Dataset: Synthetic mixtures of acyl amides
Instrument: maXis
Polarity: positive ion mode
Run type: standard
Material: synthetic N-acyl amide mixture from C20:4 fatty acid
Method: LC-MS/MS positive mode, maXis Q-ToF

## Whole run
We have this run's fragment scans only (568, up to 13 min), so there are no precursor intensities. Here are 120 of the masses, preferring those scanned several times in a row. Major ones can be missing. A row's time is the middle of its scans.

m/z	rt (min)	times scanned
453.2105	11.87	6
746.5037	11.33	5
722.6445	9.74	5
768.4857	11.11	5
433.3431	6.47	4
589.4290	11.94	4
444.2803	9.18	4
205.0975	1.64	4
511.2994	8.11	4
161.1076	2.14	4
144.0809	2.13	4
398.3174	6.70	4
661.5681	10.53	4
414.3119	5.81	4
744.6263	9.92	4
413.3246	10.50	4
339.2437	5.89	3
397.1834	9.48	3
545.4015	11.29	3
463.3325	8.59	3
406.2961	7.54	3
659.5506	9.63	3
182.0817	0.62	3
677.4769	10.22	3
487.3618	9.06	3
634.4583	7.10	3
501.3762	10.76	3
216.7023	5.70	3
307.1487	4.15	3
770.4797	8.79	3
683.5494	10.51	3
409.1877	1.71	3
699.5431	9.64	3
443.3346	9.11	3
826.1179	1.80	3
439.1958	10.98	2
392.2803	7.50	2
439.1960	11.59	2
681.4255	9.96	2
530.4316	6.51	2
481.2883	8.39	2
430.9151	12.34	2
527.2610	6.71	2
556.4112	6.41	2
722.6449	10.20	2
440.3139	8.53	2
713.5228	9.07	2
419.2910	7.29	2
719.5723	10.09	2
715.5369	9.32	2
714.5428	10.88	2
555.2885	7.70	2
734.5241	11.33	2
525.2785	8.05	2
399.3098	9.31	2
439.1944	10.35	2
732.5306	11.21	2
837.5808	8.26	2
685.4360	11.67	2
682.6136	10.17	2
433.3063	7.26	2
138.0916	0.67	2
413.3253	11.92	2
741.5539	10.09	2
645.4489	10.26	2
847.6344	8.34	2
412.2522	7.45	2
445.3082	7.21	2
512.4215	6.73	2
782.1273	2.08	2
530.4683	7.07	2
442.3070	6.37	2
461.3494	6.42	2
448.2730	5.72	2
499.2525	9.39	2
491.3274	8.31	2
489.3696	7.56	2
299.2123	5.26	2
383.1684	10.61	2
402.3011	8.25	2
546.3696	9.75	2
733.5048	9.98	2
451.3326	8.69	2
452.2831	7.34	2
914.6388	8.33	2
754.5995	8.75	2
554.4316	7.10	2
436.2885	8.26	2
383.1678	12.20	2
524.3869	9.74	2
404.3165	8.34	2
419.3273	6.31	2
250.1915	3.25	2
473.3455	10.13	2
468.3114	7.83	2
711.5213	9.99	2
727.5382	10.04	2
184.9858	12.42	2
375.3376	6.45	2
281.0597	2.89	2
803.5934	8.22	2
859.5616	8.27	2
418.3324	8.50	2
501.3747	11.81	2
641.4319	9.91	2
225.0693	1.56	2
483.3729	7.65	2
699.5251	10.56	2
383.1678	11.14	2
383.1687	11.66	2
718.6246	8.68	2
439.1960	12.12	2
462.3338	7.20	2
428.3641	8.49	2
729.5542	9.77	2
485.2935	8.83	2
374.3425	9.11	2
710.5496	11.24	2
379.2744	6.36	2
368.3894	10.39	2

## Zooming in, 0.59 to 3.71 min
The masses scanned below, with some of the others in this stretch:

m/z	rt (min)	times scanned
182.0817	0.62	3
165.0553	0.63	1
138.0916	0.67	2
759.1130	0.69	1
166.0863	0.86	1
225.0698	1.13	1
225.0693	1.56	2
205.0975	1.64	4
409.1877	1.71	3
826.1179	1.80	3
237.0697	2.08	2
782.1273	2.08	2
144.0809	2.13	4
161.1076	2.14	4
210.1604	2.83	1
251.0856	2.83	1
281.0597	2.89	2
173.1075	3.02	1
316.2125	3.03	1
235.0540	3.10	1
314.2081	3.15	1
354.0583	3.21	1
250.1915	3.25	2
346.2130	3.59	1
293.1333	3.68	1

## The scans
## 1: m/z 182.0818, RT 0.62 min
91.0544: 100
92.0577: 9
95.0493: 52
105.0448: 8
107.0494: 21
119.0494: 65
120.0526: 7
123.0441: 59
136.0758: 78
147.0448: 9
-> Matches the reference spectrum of Tyrosine. Formula C9H11NO3, ion [M+H]+, structure NC(Cc1ccc(O)cc1)C(=O)O.
Peak formulas, by exact mass:
  91.0544: C7H7+ benzyl/tropylium
  95.0493: C6H7O+ (*c1ccc(O)cc1)
  107.0494: C7H7O+ hydroxybenzyl
  119.0494: C8H7O+ (loss of CH5NO2)
  123.0441: C7H7O2+ (loss of C2H5NO)
  136.0758: C8H10NO+ tyrosine immonium
  147.0448: C9H7O2+ (loss of H2O + NH3)

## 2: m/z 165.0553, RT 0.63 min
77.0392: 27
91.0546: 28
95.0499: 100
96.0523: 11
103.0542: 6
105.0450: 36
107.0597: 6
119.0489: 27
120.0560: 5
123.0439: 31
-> Elutes with scan 1, and the two masses fit one molecule, C9H11NO3, as [M+H]+ there and [M+H-NH3]+ here. So this ion is probably C9H9O3+.
Peak formulas, by exact mass:
  77.0392: C6H5+ (loss of C3H4O3)
  91.0546: C7H7+ (loss of C2H2O3)
  95.0499: C6H7O+ (loss of C3H2O2)
  103.0542: C8H7+ (loss of CH2O3)
  119.0489: C8H7O+ (loss of CH2O2)
  123.0439: C7H7O2+ (loss of C2H2O)

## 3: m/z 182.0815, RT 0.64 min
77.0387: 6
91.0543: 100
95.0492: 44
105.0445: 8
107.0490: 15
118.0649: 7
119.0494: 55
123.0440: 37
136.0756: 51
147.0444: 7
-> Tyrosine, C9H11NO3, [M+H]+, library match (level 2). SMILES NC(Cc1ccc(O)cc1)C(=O)O.
Peak formulas, by exact mass:
  77.0387: C6H5+ phenyl
  91.0543: C7H7+ benzyl/tropylium
  95.0492: C6H7O+ (*c1ccc(O)cc1)
  107.0490: C7H7O+ hydroxybenzyl
  118.0649: C8H8N+ (loss of CH2O2 + H2O)
  119.0494: C8H7O+ (loss of CH5NO2)
  123.0440: C7H7O2+ (loss of C2H5NO)
  136.0756: C8H10NO+ tyrosine immonium
  147.0444: C9H7O2+ (loss of H2O + NH3)

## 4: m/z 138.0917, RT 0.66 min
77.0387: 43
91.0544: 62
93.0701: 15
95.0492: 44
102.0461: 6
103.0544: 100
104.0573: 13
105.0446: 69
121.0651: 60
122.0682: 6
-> Ion formula C8H12NO+; adduct and structure open. (p = 1.00).
Peak formulas, by exact mass:
  77.0387: C6H5+ (loss of C2H7NO)
  91.0544: C7H7+ (loss of CH5NO)
  93.0701: C7H9+ (loss of CH3NO)
  95.0492: C6H7O+ (loss of C2H5N)
  103.0544: C8H7+ (loss of H2O + NH3)
  121.0651: C8H9O+ (loss of NH3)

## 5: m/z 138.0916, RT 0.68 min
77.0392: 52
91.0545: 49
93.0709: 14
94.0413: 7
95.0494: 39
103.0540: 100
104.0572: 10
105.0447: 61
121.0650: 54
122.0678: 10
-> Ion formula C8H12NO+; adduct and structure open. (p = 1.00).
Peak formulas, by exact mass:
  77.0392: C6H5+ (loss of C2H7NO)
  91.0545: C7H7+ (loss of CH5NO)
  93.0709: C7H9+ (loss of CH3NO)
  95.0494: C6H7O+ (loss of C2H5N)
  103.0540: C8H7+ (loss of H2O + NH3)
  121.0650: C8H9O+ (loss of NH3)

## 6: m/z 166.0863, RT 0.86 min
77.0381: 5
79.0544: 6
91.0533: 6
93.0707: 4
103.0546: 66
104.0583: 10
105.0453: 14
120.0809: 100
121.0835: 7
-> Level 2: Phenylalanine | C9H11NO2 | [M+H]+ | NC(Cc1ccccc1)C(=O)O.
Peak formulas, by exact mass:
  79.0544: C6H7+ (*c1ccccc1)
  93.0707: C7H9+ (*Cc1ccccc1)
  103.0546: C8H7+ (loss of CH5NO2)
  120.0809: C8H10N+ phenylalanine immonium

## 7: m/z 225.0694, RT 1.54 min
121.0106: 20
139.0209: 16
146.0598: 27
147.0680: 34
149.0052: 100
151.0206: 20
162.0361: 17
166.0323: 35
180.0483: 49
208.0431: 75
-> Likely formula C10H12N2O2S ([M+H]+, ion C10H13N2O2S+). (p = 0.93).
Chance of each structure for C10H12N2O2S [M+H]+:
  NCCc1cc(O)c2c(c1)SCC(=O)N2 (in silico): 0.06
  NCCc1cc(O)c2c(c1)SC(=O)CN2 (in silico): 0.04
  NCCc1ccc(O)c2c1SC(C=O)N2: 0.03
  NCCc1ccc(O)c2c1SCC(=O)N2 (in silico): 0.03
  something else: 0.84
Peak formulas, by exact mass:
  121.0106: C7H5S+
  139.0209: C7H7OS+ (loss of C3H6N2O)
  146.0598: C9H8NO+ (loss of CH5NOS)
  147.0680: C9H9NO+•
  149.0052: C8H5OS+ (loss of C2H8N2O)
  151.0206: C8H7OS+ (loss of C2H6N2O)
  166.0323: C8H8NOS+ (loss of C2H5NO)
  180.0483: C9H10NOS+ (loss of CH3NO)
  208.0431: C10H10NO2S+ (loss of NH3)

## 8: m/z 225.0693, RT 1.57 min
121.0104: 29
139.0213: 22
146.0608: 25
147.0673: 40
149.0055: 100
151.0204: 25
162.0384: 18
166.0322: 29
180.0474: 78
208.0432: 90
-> Likely formula C10H12N2O2S ([M+H]+, ion C10H13N2O2S+). (p = 0.93).
Chance of each structure for C10H12N2O2S [M+H]+:
  NCCc1cc(O)c2c(c1)SCC(=O)N2 (in silico): 0.06
  NCCc1cc(O)c2c(c1)SC(=O)CN2 (in silico): 0.04
  NCCc1ccc(O)c2c1SC(C=O)N2: 0.03
  NCCc1ccc(O)c2c1SCC(=O)N2 (in silico): 0.03
  something else: 0.84
Peak formulas, by exact mass:
  121.0104: C7H5S+
  139.0213: C7H7OS+ (loss of C3H6N2O)
  146.0608: C9H8NO+ (loss of CH5NOS)
  147.0673: C9H9NO+•
  149.0055: C8H5OS+ (loss of C2H8N2O)
  151.0204: C8H7OS+ (loss of C2H6N2O)
  166.0322: C8H8NOS+ (loss of C2H5NO)
  180.0474: C9H10NOS+ (loss of CH3NO)
  208.0432: C10H10NO2S+ (loss of NH3)

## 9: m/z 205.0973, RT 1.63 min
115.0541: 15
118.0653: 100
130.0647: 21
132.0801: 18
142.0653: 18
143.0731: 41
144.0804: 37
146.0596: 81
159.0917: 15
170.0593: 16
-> Putatively Tryptophan (C11H12N2O2, [M+H]+): NC(Cc1c[nH]c2ccccc12)C(=O)O.
Peak formulas, by exact mass:
  115.0541: C9H7+ (loss of C2H6N2O2)
  118.0653: C8H8N+ (*c1c[nH]c2ccccc12)
  130.0647: C9H8N+ indolylmethyl (quinolinium)
  132.0801: C9H10N+ (*Cc1c[nH]c2ccccc12)
  142.0653: C10H8N+ (loss of CH5NO2)
  143.0731: C10H9N+•
  146.0596: C9H8NO+ (loss of C2H5NO)
  159.0917: C10H11N2+ tryptophan immonium
  170.0593: C11H8NO+ (loss of H2O + NH3)

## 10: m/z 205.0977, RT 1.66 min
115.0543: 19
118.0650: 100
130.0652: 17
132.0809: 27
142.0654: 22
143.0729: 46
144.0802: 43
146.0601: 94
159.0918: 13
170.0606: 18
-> [M+H]+, C11H12N2O2, NC(Cc1c[nH]c2ccccc12)C(=O)O, Tryptophan [level 2].
Peak formulas, by exact mass:
  115.0543: C9H7+ (loss of C2H6N2O2)
  118.0650: C8H8N+ (*c1c[nH]c2ccccc12)
  130.0652: C9H8N+ indolylmethyl (quinolinium)
  132.0809: C9H10N+ (*Cc1c[nH]c2ccccc12)
  142.0654: C10H8N+ (loss of CH5NO2)
  143.0729: C10H9N+•
  146.0601: C9H8NO+ (loss of C2H5NO)
  159.0918: C10H11N2+ tryptophan immonium
  170.0606: C11H8NO+ (loss of H2O + NH3)

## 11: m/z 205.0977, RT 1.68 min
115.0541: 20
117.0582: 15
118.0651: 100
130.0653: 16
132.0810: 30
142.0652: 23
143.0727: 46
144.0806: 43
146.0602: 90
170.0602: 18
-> Putatively Tryptophan (C11H12N2O2, [M+H]+): [nH]1cc(CC(N)C(=O)O)c2ccccc12.
Peak formulas, by exact mass:
  115.0541: C9H7+ (loss of C2H6N2O2)
  117.0582: C8H7N+•
  118.0651: C8H8N+ (*c1c[nH]c2ccccc12)
  130.0653: C9H8N+ indolylmethyl (quinolinium)
  132.0810: C9H10N+ (*Cc1c[nH]c2ccccc12)
  142.0652: C10H8N+ (loss of CH5NO2)
  143.0727: C10H9N+•
  146.0602: C9H8NO+ (loss of C2H5NO)
  170.0602: C11H8NO+ (loss of H2O + NH3)

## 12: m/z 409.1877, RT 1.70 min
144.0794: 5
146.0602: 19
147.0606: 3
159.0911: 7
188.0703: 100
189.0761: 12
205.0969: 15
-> Ion formula C22H25N4O4+; adduct and structure open. (p = 0.99).
Peak formulas, by exact mass:
  146.0602: C9H8NO+
  159.0911: C10H11N2+
  188.0703: C11H10NO2+
  205.0969: C11H13N2O2+

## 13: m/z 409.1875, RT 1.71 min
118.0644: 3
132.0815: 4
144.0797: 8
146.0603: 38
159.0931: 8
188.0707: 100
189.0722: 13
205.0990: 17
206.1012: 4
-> Ion formula C22H25N4O4+; adduct and structure open. (p = 0.99). Likely class: Indoles and derivatives.
Peak formulas, by exact mass:
  146.0603: C9H8NO+
  188.0707: C11H10NO2+

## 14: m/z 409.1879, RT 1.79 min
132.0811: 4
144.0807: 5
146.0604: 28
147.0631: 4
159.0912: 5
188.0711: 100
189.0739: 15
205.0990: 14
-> Ion formula C22H25N4O4+; adduct and structure open. (p = 0.99). Likely class: Indoles and derivatives.
Peak formulas, by exact mass:
  146.0604: C9H8NO+
  159.0912: C10H11N2+
  188.0711: C11H10NO2+

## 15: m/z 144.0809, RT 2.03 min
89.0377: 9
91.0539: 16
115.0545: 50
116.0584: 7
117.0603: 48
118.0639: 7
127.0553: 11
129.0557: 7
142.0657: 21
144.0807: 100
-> Ion formula C10H10N+; adduct and structure open. A better scan would help confirm this.

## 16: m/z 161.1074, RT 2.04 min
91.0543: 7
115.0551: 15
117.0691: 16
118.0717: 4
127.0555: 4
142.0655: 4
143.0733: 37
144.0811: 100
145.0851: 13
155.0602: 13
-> [M+H]+ of C10H12N2, probably Tryptamine, NCCc1c[nH]c2ccccc12. (p = 0.83).
Chance of each structure for C10H12N2 [M+H]+:
  Tryptamine, NCCc1c[nH]c2ccccc12: 0.83
  something else: 0.17
Peak formulas, by exact mass:
  91.0543: C7H7+ (loss of C3H6N2)
  115.0551: C9H7+ (loss of CH6N2)
  117.0691: C9H9+ (loss of CH4N2)
  143.0733: C10H9N+•

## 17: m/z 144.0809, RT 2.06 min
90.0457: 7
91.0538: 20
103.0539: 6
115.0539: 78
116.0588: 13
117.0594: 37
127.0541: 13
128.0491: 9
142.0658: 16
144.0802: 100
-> Comes out with scan 16, and the two masses fit one molecule, C10H12N2, as [M+H]+ there and [M+H-NH3]+ here. That would make the ion C10H10N+.
Peak formulas, by exact mass:
  91.0538: C7H7+ (loss of C3H3N)
  103.0539: C8H7+ (loss of C2H3N)
  115.0539: C9H7+ (loss of CH3N)
  127.0541: C10H7+ (loss of NH3)
  128.0491: C9H6N+ (loss of CH4)

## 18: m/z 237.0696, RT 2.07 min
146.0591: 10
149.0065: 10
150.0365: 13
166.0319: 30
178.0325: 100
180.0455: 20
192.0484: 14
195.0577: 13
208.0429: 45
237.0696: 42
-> Likely formula C11H12N2O2S ([M+H]+, ion C11H13N2O2S+). (p = 0.94).
Peak formulas, by exact mass:
  149.0065: C8H5OS+ (loss of C3H8N2O)
  150.0365: C8H8NS+ (loss of C3H5NO2)
  166.0319: C8H8NOS+ (loss of C3H5NO)
  178.0325: C9H8NOS+ (loss of C2H5NO)
  192.0484: C10H10NOS+ (loss of CH3NO)
  208.0429: C10H10NO2S+ (loss of CH3N)
  237.0696: C11H13N2O2S+ precursor

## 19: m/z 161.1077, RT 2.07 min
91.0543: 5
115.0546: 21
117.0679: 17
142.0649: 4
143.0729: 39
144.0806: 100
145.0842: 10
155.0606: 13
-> [M+H]+ of C10H12N2, probably Tryptamine, NCCc1c[nH]c2ccccc12. (p = 0.83).
Chance of each structure for C10H12N2 [M+H]+:
  Tryptamine, NCCc1c[nH]c2ccccc12: 0.83
  something else: 0.17
Peak formulas, by exact mass:
  91.0543: C7H7+ (loss of C3H6N2)
  115.0546: C9H7+ (loss of CH6N2)
  143.0729: C10H9N+•

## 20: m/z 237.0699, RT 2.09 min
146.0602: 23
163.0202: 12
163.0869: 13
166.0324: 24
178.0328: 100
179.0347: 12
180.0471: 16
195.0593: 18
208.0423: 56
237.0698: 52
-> Likely formula C11H12N2O2S ([M+H]+, ion C11H13N2O2S+). (p = 0.93).
Peak formulas, by exact mass:
  146.0602: C9H8NO+ (loss of C2H5NOS)
  163.0869: C9H11N2O+ (loss of C2H2OS)
  166.0324: C8H8NOS+ (loss of C3H5NO)
  178.0328: C9H8NOS+ (loss of C2H5NO)
  180.0471: C9H10NOS+ (loss of C2H3NO)
  195.0593: C9H11N2OS+ (loss of C2H2O)
  208.0423: C10H10NO2S+ (loss of CH3N)
  237.0698: C11H13N2O2S+ precursor

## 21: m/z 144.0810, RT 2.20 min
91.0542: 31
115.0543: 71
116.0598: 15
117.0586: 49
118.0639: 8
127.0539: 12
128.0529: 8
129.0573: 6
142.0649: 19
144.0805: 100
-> Appears at about the same time as scan 16, and the two masses fit one molecule, C10H12N2, as [M+H]+ there and [M+H-NH3]+ here. So this ion is probably C10H10N+.
Peak formulas, by exact mass:
  91.0542: C7H7+ (loss of C3H3N)
  115.0543: C9H7+ (loss of CH3N)
  127.0539: C10H7+ (loss of NH3)

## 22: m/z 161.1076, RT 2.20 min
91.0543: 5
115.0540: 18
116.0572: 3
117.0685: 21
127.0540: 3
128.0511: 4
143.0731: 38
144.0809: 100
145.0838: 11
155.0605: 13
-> [M+H]+ of C10H12N2, probably Tryptamine, NCCc1c[nH]c2ccccc12. (p = 0.83). Likely class: Indoles and derivatives.
Chance of each structure for C10H12N2 [M+H]+:
  Tryptamine, NCCc1c[nH]c2ccccc12: 0.83
  something else: 0.17
Peak formulas, by exact mass:
  91.0543: C7H7+ (loss of C3H6N2)
  115.0540: C9H7+ (loss of CH6N2)
  143.0731: C10H9N+•

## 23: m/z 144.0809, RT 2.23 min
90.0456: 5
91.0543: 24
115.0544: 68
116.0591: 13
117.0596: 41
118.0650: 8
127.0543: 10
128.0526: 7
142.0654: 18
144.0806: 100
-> Appears at about the same time as scan 16, and the two masses fit one molecule, C10H12N2, as [M+H]+ there and [M+H-NH3]+ here. That would make the ion C10H10N+.
Peak formulas, by exact mass:
  91.0543: C7H7+ (loss of C3H3N)
  115.0544: C9H7+ (loss of CH3N)
  127.0543: C10H7+ (loss of NH3)

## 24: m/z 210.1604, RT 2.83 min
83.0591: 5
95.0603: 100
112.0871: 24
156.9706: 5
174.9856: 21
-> Likely formula C11H19N3O ([M+H]+, ion C11H20N3O+). (p = 0.92).
Peak formulas, by exact mass:
  95.0603: C5H7N2+
  112.0871: C5H10N3+ (loss of C6H10O)

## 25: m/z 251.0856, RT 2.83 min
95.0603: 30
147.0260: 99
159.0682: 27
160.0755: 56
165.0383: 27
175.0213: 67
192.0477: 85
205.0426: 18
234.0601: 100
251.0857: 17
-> Losses from the precursor: NH3 to 234.0601, C2H6O to 205.0426. By mass alone: 95.0603 C5H7N2+.

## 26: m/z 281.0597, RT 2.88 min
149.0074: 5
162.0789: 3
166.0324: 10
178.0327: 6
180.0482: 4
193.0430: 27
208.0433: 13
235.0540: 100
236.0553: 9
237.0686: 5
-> Likely formula C12H12N2O4S ([M+H]+, ion C12H13N2O4S+). (p = 0.91).
Peak formulas, by exact mass:
  166.0324: C8H8NOS+
  178.0327: C9H8NOS+
  193.0430: C9H9N2OS+ (loss of C3H4O3)
  208.0433: C10H10NO2S+ (loss of C2H3NO2)
  235.0540: C11H11N2O2S+ (loss of CH2O2)
  237.0686: C11H13N2O2S+ (loss of CO2)

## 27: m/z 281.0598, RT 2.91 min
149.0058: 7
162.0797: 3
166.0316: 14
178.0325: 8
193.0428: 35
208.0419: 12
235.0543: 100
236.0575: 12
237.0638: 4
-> Likely formula C12H12N2O4S ([M+H]+, ion C12H13N2O4S+). (p = 0.91).
Peak formulas, by exact mass:
  149.0058: C8H5OS+
  166.0316: C8H8NOS+
  178.0325: C9H8NOS+
  193.0428: C9H9N2OS+ (loss of C3H4O3)
  235.0543: C11H11N2O2S+ (loss of CH2O2)

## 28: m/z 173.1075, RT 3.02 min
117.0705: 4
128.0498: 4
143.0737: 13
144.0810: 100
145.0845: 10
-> Ion formula C11H13N2+; adduct and structure open. (p = 1.00).
Peak formulas, by exact mass:
  143.0737: C10H9N+•

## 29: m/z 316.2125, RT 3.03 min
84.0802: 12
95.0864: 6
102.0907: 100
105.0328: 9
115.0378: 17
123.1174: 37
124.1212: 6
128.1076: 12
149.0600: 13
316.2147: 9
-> Likely formula C16H29NO5 ([M+H]+, ion C16H30NO5+). (p = 0.89).
Chance of each structure for C16H29NO5 [M+H]+:
  COC(=O)CCC(=O)OCCN1C(C)(C)CC(O)CC1(C)C: 0.21
  COC(=O)CCC(=O)OC1CC(C)(C)N(CCO)C(C)(C)C1 (in silico): 0.06
  something else: 0.73
Peak formulas, by exact mass:
  84.0802: C5H10N+
  95.0864: C7H11+
  102.0907: C5H12NO+
  105.0328: C7H5O+
  123.1174: C9H15+
  128.1076: C7H14NO+
  149.0600: C9H9O2+
  316.2147: C16H30NO5+ precursor

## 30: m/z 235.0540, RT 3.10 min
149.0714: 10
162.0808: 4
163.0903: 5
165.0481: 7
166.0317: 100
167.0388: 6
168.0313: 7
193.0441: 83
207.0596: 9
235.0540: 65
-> Ion formula C11H11N2O2S+; adduct and structure open. (p = 0.96).
Peak formulas, by exact mass:
  149.0714: C8H9N2O+ (loss of C3H2OS)
  165.0481: C8H9N2S+ (loss of C3H2O2)
  166.0317: C8H8NOS+ (loss of C3H3NO)
  193.0441: C9H9N2OS+ (loss of C2H2O)
  207.0596: C10H11N2OS+ (loss of CO)
  235.0540: C11H11N2O2S+ precursor

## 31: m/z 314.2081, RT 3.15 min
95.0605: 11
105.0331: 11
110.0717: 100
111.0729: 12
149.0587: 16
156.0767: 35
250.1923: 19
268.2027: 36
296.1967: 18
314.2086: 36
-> Ion formula C15H28N3O4+; adduct and structure open. (p = 0.99).
Peak formulas, by exact mass:
  95.0605: C5H7N2+
  105.0331: C7H5O+
  110.0717: C5H8N3+
  149.0587: C7H7N3O+•
  156.0767: C6H10N3O2+
  250.1923: C14H24N3O+ (loss of CH2O2 + H2O)
  268.2027: C14H26N3O2+ (loss of CH2O2)
  296.1967: C15H26N3O3+ (loss of H2O)
  314.2086: C15H28N3O4+ precursor

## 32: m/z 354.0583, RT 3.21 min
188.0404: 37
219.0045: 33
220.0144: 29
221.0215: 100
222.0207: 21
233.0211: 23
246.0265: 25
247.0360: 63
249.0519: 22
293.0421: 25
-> Not annotated.

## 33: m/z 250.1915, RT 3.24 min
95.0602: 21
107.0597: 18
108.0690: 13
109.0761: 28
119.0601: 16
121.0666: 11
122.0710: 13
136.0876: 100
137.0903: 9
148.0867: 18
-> Likely formula C14H23N3O ([M+H]+, ion C14H24N3O+). (p = 0.82).
Peak formulas, by exact mass:
  95.0602: C5H7N2+
  107.0597: C6H7N2+
  108.0690: C6H8N2+•
  109.0761: C6H9N2+
  119.0601: C7H7N2+
  122.0710: C6H8N3+
  136.0876: C7H10N3+
  148.0867: C8H10N3+

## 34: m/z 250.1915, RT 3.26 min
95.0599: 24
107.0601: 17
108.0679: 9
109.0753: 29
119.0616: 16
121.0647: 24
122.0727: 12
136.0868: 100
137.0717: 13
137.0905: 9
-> Likely formula C14H23N3O ([M+H]+, ion C14H24N3O+). (p = 0.81).
Peak formulas, by exact mass:
  95.0599: C5H7N2+
  107.0601: C6H7N2+
  109.0753: C6H9N2+
  121.0647: C8H9O+
  122.0727: C8H10O+•
  136.0868: C7H10N3+
  137.0717: C7H9N2O+

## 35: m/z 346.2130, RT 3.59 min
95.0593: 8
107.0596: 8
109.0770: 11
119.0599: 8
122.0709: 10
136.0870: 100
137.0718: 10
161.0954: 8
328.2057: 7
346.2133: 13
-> Formula candidates: C19H28N3O3+, score 0.88. The first would be C19H27N3O3 as [M+H]+. Under C19H28N3O3+: fragment formulas: 137.0718 C7H9N2O+, 136.0870 C7H10N3+, 122.0709 C6H8N3+, 119.0599 C7H7N2+, 109.0770 C6H9N2+, 107.0596 C6H7N2+.

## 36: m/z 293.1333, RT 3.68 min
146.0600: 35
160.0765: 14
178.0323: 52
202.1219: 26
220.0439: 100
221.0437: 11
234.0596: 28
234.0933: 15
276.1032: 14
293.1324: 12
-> Probably not a sample metabolite as such: calcium adduct ion, CaC11H27NO3S+. (p = 0.54)

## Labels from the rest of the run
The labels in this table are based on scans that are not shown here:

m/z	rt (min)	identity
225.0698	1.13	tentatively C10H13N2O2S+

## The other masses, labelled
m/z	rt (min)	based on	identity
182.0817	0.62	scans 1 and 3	putatively Tyrosine, C9H11NO3 [M+H]+
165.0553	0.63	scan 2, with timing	probably [M+H-NH3]+ of the molecule that gives 182.0817 (putatively Tyrosine)
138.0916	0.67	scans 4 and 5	C8H12NO+
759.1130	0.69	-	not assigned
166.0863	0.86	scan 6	putatively Phenylalanine, C9H11NO2 [M+H]+
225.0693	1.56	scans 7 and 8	probably C10H12N2O2S [M+H]+
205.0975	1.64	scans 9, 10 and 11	putatively Tryptophan, C11H12N2O2 [M+H]+
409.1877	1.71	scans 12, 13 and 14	C22H25N4O4+
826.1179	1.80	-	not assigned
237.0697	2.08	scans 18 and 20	probably C11H12N2O2S [M+H]+
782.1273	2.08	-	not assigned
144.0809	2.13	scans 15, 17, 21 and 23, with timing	probably [M+H-NH3]+ of the molecule that gives 161.1076 (likely Tryptamine)
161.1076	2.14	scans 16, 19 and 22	likely Tryptamine, C10H12N2 [M+H]+
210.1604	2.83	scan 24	probably C11H19N3O [M+H]+
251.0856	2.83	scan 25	not assigned
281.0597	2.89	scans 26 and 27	probably C12H12N2O4S [M+H]+
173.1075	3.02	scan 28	C11H13N2+
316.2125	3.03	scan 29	probably C16H29NO5 [M+H]+
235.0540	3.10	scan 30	C11H11N2O2S+
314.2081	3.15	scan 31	C15H28N3O4+
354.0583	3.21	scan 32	not assigned
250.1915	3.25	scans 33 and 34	probably C14H23N3O [M+H]+
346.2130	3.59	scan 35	not assigned
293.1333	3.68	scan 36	probably a calcium adduct ion

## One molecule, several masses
- At 0.62 min, 2 masses probably come from one molecule, putatively Tyrosine (C9H11NO3): 182.0817 [M+H]+ and 165.0553 [M+H-NH3]+.
- At 2.14 min, 2 masses probably come from one molecule, likely Tryptamine (C10H12N2): 161.1076 [M+H]+ and 144.0809 [M+H-NH3]+.